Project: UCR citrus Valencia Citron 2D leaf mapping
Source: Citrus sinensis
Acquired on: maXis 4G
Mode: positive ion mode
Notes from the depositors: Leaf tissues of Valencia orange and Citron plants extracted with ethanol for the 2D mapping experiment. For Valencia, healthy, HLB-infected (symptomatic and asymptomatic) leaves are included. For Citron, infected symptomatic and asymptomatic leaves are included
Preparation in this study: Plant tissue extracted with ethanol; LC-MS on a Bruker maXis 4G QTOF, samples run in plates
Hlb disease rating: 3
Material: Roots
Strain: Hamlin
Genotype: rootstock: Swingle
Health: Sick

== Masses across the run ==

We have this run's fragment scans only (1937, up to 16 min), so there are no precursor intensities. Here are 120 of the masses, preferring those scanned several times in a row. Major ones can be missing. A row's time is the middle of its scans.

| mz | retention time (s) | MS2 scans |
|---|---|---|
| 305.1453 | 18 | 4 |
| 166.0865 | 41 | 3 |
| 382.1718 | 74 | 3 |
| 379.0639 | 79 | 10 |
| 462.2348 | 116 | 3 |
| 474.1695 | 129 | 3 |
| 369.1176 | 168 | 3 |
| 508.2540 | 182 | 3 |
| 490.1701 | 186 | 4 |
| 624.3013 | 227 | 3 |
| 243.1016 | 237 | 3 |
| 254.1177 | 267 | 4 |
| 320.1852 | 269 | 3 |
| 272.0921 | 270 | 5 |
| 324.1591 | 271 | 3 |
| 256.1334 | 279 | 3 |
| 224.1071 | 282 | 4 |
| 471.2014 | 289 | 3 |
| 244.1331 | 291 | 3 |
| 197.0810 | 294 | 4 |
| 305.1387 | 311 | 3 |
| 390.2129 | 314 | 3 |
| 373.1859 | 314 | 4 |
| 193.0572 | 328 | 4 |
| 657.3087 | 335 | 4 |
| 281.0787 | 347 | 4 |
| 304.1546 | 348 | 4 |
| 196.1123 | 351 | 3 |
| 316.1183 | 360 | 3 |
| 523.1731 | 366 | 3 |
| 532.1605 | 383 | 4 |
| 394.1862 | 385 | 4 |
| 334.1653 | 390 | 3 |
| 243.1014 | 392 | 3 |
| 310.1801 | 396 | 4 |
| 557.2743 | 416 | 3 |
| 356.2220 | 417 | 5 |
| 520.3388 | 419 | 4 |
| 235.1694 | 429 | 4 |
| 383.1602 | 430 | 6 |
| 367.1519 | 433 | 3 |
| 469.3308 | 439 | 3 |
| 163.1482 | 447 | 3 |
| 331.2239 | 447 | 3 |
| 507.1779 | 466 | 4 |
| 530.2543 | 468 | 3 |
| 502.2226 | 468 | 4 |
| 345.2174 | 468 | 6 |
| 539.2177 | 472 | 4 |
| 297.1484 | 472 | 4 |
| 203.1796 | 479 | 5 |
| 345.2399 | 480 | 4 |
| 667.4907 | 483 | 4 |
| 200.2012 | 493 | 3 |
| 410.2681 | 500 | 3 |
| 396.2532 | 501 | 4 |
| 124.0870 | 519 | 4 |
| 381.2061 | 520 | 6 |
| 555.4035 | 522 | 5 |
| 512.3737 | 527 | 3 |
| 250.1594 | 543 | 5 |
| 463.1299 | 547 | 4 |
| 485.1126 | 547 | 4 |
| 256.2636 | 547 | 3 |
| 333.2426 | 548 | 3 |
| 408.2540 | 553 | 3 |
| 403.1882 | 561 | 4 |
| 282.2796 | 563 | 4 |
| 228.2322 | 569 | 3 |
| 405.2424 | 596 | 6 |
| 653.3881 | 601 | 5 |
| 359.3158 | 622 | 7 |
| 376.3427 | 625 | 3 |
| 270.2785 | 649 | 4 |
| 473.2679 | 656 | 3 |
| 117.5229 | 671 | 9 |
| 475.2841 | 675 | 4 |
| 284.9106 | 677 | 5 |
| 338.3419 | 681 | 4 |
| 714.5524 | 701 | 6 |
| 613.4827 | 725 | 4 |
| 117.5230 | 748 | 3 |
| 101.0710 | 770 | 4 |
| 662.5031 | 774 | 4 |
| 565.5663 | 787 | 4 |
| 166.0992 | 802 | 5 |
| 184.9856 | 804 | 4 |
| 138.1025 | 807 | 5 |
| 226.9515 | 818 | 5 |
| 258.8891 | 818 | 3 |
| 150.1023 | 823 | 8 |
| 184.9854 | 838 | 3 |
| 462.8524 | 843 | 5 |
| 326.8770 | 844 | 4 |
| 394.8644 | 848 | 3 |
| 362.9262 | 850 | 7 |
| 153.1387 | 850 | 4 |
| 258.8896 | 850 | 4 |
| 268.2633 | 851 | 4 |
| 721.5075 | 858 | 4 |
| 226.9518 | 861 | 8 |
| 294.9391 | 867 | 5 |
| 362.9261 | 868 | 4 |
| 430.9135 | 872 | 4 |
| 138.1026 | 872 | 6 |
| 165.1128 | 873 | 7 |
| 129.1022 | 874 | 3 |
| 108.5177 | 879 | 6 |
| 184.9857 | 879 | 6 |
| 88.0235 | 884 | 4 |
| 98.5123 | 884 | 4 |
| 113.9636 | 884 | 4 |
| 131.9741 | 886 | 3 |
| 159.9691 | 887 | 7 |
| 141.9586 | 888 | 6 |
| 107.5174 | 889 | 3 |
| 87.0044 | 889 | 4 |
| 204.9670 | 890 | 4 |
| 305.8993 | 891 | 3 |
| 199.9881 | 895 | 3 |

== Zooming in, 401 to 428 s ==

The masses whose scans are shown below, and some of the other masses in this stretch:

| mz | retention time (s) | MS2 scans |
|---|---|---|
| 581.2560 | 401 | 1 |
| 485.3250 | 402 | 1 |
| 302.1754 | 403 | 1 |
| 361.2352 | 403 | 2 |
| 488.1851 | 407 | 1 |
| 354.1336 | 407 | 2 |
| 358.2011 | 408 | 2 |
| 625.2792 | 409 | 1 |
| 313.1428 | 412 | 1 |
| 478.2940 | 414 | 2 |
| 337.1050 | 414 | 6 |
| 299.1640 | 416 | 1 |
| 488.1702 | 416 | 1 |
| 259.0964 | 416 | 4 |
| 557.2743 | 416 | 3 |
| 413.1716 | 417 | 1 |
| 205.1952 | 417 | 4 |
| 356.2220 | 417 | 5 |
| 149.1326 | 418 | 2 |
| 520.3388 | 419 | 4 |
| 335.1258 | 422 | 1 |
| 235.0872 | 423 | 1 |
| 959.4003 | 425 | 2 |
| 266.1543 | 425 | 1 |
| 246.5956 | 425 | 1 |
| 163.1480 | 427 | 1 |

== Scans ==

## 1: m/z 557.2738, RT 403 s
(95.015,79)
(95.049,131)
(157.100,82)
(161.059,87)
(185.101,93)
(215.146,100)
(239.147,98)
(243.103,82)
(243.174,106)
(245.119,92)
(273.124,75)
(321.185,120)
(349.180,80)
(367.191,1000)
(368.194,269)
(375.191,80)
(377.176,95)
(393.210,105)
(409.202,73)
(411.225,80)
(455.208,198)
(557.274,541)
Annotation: Tentative composition C31H41O9+.
Annotated peaks:
  557.274 precursor
  455.208 C26H31O7+ (C5H10O2 lost)
  409.202 C25H29O5+ (C6H12O4 lost)
  393.210 C18H33O9+ (C13H8 lost)
  377.176 C24H25O4+ (C7H16O5 lost)
  367.191 C23H27O4+ (C8H14O5 lost)
  349.180 C23H25O3+
  321.185 C22H25O2+
  245.119 C15H17O3+
  243.174 C17H23O+
  243.103 C15H15O3+
  239.147 C10H23O6+
  161.059 C10H9O2+
  157.100 C12H13+
  95.049 C6H7O+

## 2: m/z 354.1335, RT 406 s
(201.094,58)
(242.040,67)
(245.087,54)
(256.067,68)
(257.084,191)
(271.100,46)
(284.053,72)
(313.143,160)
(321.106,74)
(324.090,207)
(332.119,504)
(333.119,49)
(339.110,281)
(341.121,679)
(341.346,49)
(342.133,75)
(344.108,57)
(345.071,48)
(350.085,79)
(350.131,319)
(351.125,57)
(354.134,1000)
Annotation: Tentative composition C20H20NO5+. This scan alone may not settle the call. Much of the strong signal is not assigned to this ion.

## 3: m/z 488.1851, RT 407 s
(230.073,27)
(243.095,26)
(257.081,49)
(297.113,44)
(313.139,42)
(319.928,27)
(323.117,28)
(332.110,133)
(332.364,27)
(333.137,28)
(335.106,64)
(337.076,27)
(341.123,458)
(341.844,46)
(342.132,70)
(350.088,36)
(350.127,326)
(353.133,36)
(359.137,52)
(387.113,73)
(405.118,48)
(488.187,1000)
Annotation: Candidate ion formulas, none certain: C24H30N3O6S+, score 0.08.

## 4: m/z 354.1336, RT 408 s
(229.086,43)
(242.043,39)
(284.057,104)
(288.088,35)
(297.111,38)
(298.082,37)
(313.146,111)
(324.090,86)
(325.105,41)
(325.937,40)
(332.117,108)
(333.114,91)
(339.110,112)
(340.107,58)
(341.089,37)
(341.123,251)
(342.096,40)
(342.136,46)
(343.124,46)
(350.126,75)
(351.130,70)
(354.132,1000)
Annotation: Tentative composition C20H20NO5+.

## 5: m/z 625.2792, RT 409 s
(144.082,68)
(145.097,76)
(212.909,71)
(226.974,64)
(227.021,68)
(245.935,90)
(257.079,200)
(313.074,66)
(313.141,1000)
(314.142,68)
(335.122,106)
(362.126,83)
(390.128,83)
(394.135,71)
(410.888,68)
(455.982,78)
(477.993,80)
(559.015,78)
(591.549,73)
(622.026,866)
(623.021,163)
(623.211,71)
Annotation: The ion is C38H41O8+. This scan alone may not settle the call.
Annotated peaks:
  313.141 C19H21O4+
  257.079 C15H13O4+

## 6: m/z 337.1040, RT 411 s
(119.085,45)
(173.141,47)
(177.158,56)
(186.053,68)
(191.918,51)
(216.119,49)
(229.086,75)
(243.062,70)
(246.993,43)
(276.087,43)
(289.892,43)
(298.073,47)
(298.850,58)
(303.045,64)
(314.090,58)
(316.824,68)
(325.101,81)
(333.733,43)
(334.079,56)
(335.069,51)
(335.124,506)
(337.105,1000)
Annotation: Tentative composition C20H17O5+. This scan alone may not settle the call.

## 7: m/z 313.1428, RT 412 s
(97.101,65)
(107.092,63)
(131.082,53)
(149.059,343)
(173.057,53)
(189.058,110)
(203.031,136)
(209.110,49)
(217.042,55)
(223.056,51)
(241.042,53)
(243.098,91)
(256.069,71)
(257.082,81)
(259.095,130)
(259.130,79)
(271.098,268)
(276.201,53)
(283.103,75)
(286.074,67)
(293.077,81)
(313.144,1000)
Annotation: C19H21O4+; most likely C19H20O4 as [M+H]+. No structure assigned.

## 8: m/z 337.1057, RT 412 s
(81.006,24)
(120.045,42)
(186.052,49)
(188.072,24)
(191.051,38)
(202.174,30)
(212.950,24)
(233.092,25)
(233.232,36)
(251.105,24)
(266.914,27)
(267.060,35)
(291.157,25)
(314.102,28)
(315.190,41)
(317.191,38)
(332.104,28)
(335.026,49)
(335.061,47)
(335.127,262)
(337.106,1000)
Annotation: Tentative composition C20H17O5+. This scan alone may not settle the call.

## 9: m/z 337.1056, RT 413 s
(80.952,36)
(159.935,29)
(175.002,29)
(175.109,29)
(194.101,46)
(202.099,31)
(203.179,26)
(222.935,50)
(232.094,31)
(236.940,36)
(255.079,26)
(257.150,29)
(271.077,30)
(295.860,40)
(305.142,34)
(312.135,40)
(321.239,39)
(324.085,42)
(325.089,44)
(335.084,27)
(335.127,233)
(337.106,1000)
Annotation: Tentative composition C20H17O5+. This scan alone may not settle the call.

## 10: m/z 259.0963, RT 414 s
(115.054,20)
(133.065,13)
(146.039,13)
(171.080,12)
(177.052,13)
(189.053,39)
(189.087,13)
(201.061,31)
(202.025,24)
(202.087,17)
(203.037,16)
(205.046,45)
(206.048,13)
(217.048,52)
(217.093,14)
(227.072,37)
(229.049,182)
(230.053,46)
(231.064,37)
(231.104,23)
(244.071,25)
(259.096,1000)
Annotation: C15H15O4+; most likely C15H14O4 as [M+H]+. No structure assigned.
Chance of each structure for C15H14O4 [M+H]+:
  Xanthoxyletin, COc1c2c(cc3oc(=O)ccc13)OC(C)(C)C=C2: 10%
  5-Methoxyseselin, COc1cc2c(c3oc(=O)ccc13)C=CC(C)(C)O2: 6%
  Alloxanthoxyletin, COc1cc2oc(=O)ccc2c2c1C=CC(C)(C)O2: 5%
  something else: 79%
Annotated peaks:
  259.096 precursor
  231.064 C13H11O4+ (C2H4 lost)
  229.049 C13H9O4+ (C2H6 lost)
  227.072 C14H11O3+ (CH4O lost)
  217.048 C12H9O4+ (C3H6 lost)
  189.053 C11H9O3+ (C4H6O lost)
  171.080 C12H11O+ (C3H4O3 lost)
  133.065 C9H9O+ (C6H6O3 lost)
  115.054 C9H7+ (C6H8O4 lost)

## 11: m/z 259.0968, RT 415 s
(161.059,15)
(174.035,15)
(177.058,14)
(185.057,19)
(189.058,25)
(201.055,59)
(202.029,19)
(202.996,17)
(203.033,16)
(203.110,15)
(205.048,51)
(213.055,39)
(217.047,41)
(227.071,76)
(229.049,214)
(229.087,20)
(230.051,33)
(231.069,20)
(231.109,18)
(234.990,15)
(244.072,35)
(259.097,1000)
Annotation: C15H15O4+; most likely C15H14O4 as [M+H]+. No structure assigned.
Chance of each structure for C15H14O4 [M+H]+:
  Xanthoxyletin, COc1c2c(cc3oc(=O)ccc13)OC(C)(C)C=C2: 24%
  5-Methoxyseselin, COc1cc2c(c3oc(=O)ccc13)C=CC(C)(C)O2: 7%
  something else: 69%
Annotated peaks:
  259.097 precursor
  229.087 C14H13O3+ (CH2O lost)
  229.049 C13H9O4+ (C2H6 lost)
  227.071 C14H11O3+ (CH4O lost)
  213.055 C13H9O3+ (C2H6O lost)
  205.048 C11H9O4+ (C4H6 lost)
  203.033 C11H7O4+ (C4H8 lost)
  201.055 C12H9O3+ (C3H6O lost)
  161.059 C10H9O2+ (C5H6O2 lost)

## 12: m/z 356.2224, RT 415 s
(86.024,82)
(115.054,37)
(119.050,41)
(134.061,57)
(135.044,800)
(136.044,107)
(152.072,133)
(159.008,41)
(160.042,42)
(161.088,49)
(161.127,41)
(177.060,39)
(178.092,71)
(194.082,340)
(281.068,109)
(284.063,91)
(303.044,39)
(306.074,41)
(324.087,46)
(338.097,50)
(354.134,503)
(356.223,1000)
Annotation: Tentative composition C22H30NO3+.
Annotated peaks:
  356.223 precursor
  194.082 C10H12NO3+ (C12H18 lost)
  135.044 C8H7O2+
  134.061 C8H8NO+
  119.050 C8H7O+
  115.054 C9H7+
  86.024 C3H4NO2+

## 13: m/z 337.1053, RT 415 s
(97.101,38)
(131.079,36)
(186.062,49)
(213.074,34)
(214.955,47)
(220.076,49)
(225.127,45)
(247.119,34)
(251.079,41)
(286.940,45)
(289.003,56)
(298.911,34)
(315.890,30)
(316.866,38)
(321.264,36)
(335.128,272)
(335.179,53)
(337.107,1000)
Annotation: Tentative composition C20H17O5+. This scan alone may not settle the call.

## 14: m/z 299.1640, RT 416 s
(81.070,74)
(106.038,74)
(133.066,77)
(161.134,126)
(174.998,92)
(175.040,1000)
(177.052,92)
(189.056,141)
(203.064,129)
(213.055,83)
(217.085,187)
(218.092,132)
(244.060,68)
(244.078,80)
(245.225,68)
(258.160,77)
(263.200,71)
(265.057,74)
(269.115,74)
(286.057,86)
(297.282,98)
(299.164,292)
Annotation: C19H23O3+; most likely C19H22O3 as [M+H]+. No structure assigned.
Annotated peaks:
  299.164 precursor
  269.115 C17H17O3+ (C2H6 lost)
  217.085 C13H13O3+ (C6H10 lost)
  213.055 C13H9O3+ (C6H14 lost)
  189.056 C11H9O3+ (C8H14 lost)
  175.040 C10H7O3+ (C9H16 lost)
  161.134 C12H17+ (C7H6O3 lost)
  133.066 C9H9O+ (C10H14O2 lost)
  81.070 C6H9+

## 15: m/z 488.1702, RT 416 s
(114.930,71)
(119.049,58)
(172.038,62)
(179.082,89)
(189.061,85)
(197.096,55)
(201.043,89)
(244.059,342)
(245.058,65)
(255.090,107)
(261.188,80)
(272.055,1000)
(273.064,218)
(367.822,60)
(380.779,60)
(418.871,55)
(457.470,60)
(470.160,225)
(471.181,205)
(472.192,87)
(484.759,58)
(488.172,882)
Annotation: Candidate ion formulas, none certain: C20H30N3O9S+, score 0.25. Precursor loses H2O to 470.160.

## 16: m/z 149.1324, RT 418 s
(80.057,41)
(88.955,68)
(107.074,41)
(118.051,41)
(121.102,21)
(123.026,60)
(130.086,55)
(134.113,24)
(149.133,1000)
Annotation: The ion is C11H17+. This scan alone may not settle the call.

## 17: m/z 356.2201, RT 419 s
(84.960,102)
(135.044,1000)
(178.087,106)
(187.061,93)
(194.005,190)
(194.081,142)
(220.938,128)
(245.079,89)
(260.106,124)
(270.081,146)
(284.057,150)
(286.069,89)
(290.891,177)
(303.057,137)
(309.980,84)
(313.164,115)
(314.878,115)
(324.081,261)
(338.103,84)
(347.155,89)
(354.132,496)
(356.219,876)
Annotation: Tentative composition C22H30NO3+. This scan alone may not settle the call.

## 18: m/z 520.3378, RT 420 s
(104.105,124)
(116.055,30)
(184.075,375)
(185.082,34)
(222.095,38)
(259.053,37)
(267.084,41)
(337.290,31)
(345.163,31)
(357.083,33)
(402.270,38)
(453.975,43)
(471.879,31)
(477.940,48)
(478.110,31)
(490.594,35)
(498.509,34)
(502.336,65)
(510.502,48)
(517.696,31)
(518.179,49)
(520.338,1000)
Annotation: A weak lead: LPC 18:2, C26H50NO7P, [M+H]+.

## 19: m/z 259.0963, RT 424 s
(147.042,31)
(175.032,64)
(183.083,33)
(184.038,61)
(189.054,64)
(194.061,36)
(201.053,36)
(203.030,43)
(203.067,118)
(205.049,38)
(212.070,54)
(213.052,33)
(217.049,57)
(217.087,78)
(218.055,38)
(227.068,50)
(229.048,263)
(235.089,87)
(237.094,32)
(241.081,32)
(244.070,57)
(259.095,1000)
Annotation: C15H15O4+; most likely C15H14O4 as [M+H]+. No structure assigned.

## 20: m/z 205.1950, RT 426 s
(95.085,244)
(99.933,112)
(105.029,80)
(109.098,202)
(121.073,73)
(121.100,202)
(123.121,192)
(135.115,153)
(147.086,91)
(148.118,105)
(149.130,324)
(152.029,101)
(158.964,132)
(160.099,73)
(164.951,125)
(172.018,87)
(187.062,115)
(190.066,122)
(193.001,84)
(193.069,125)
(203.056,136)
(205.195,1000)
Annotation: The ion is C15H25+. Much of the strong signal is not assigned to this ion.

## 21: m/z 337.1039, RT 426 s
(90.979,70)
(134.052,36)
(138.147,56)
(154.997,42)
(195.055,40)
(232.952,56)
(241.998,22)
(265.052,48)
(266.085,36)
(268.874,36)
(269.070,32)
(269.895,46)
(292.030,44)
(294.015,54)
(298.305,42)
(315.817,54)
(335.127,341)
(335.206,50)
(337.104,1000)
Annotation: Tentative composition C18H18NaO5+. This ion alone may not settle the call.

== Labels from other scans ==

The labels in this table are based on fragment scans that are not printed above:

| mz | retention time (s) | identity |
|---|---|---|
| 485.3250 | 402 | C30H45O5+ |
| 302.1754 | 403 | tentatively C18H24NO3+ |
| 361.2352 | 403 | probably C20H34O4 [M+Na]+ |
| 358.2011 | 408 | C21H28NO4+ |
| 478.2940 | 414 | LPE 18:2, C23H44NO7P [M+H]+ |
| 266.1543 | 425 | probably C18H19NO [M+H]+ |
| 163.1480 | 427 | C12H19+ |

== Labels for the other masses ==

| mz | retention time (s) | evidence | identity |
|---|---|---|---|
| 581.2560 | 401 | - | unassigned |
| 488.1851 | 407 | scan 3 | unassigned |
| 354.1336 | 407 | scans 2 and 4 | tentatively C20H20NO5+ (the spectrum may be mixed) |
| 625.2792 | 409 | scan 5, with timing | probably [2M+H]+ of the molecule that gives 313.1428 (C19H20O4) |
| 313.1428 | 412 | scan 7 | probably C19H20O4 [M+H]+ |
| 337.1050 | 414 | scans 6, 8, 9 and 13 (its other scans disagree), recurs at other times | tentatively C20H17O5+ (perhaps background, or a peak's tail) |
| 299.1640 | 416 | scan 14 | probably C19H22O3 [M+H]+ |
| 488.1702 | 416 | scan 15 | unassigned |
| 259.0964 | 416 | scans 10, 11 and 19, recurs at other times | probably C15H14O4 [M+H]+ (perhaps background, or a peak's tail) |
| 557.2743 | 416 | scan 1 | tentatively C31H41O9+ |
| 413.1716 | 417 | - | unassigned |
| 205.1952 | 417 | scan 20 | probably C15H25+ (the spectrum may be mixed) |
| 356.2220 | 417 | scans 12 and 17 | tentatively C22H30NO3+ |
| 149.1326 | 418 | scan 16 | probably C11H17+ |
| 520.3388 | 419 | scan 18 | tentatively LPC 18:2, C26H50NO7P [M+H]+ |
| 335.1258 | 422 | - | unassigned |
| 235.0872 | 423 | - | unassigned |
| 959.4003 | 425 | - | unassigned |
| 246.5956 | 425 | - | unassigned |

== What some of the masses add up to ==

- At 412 s, 2 masses probably come from one molecule, C19H20O4: 313.1428 [M+H]+ and 625.2792 [2M+H]+.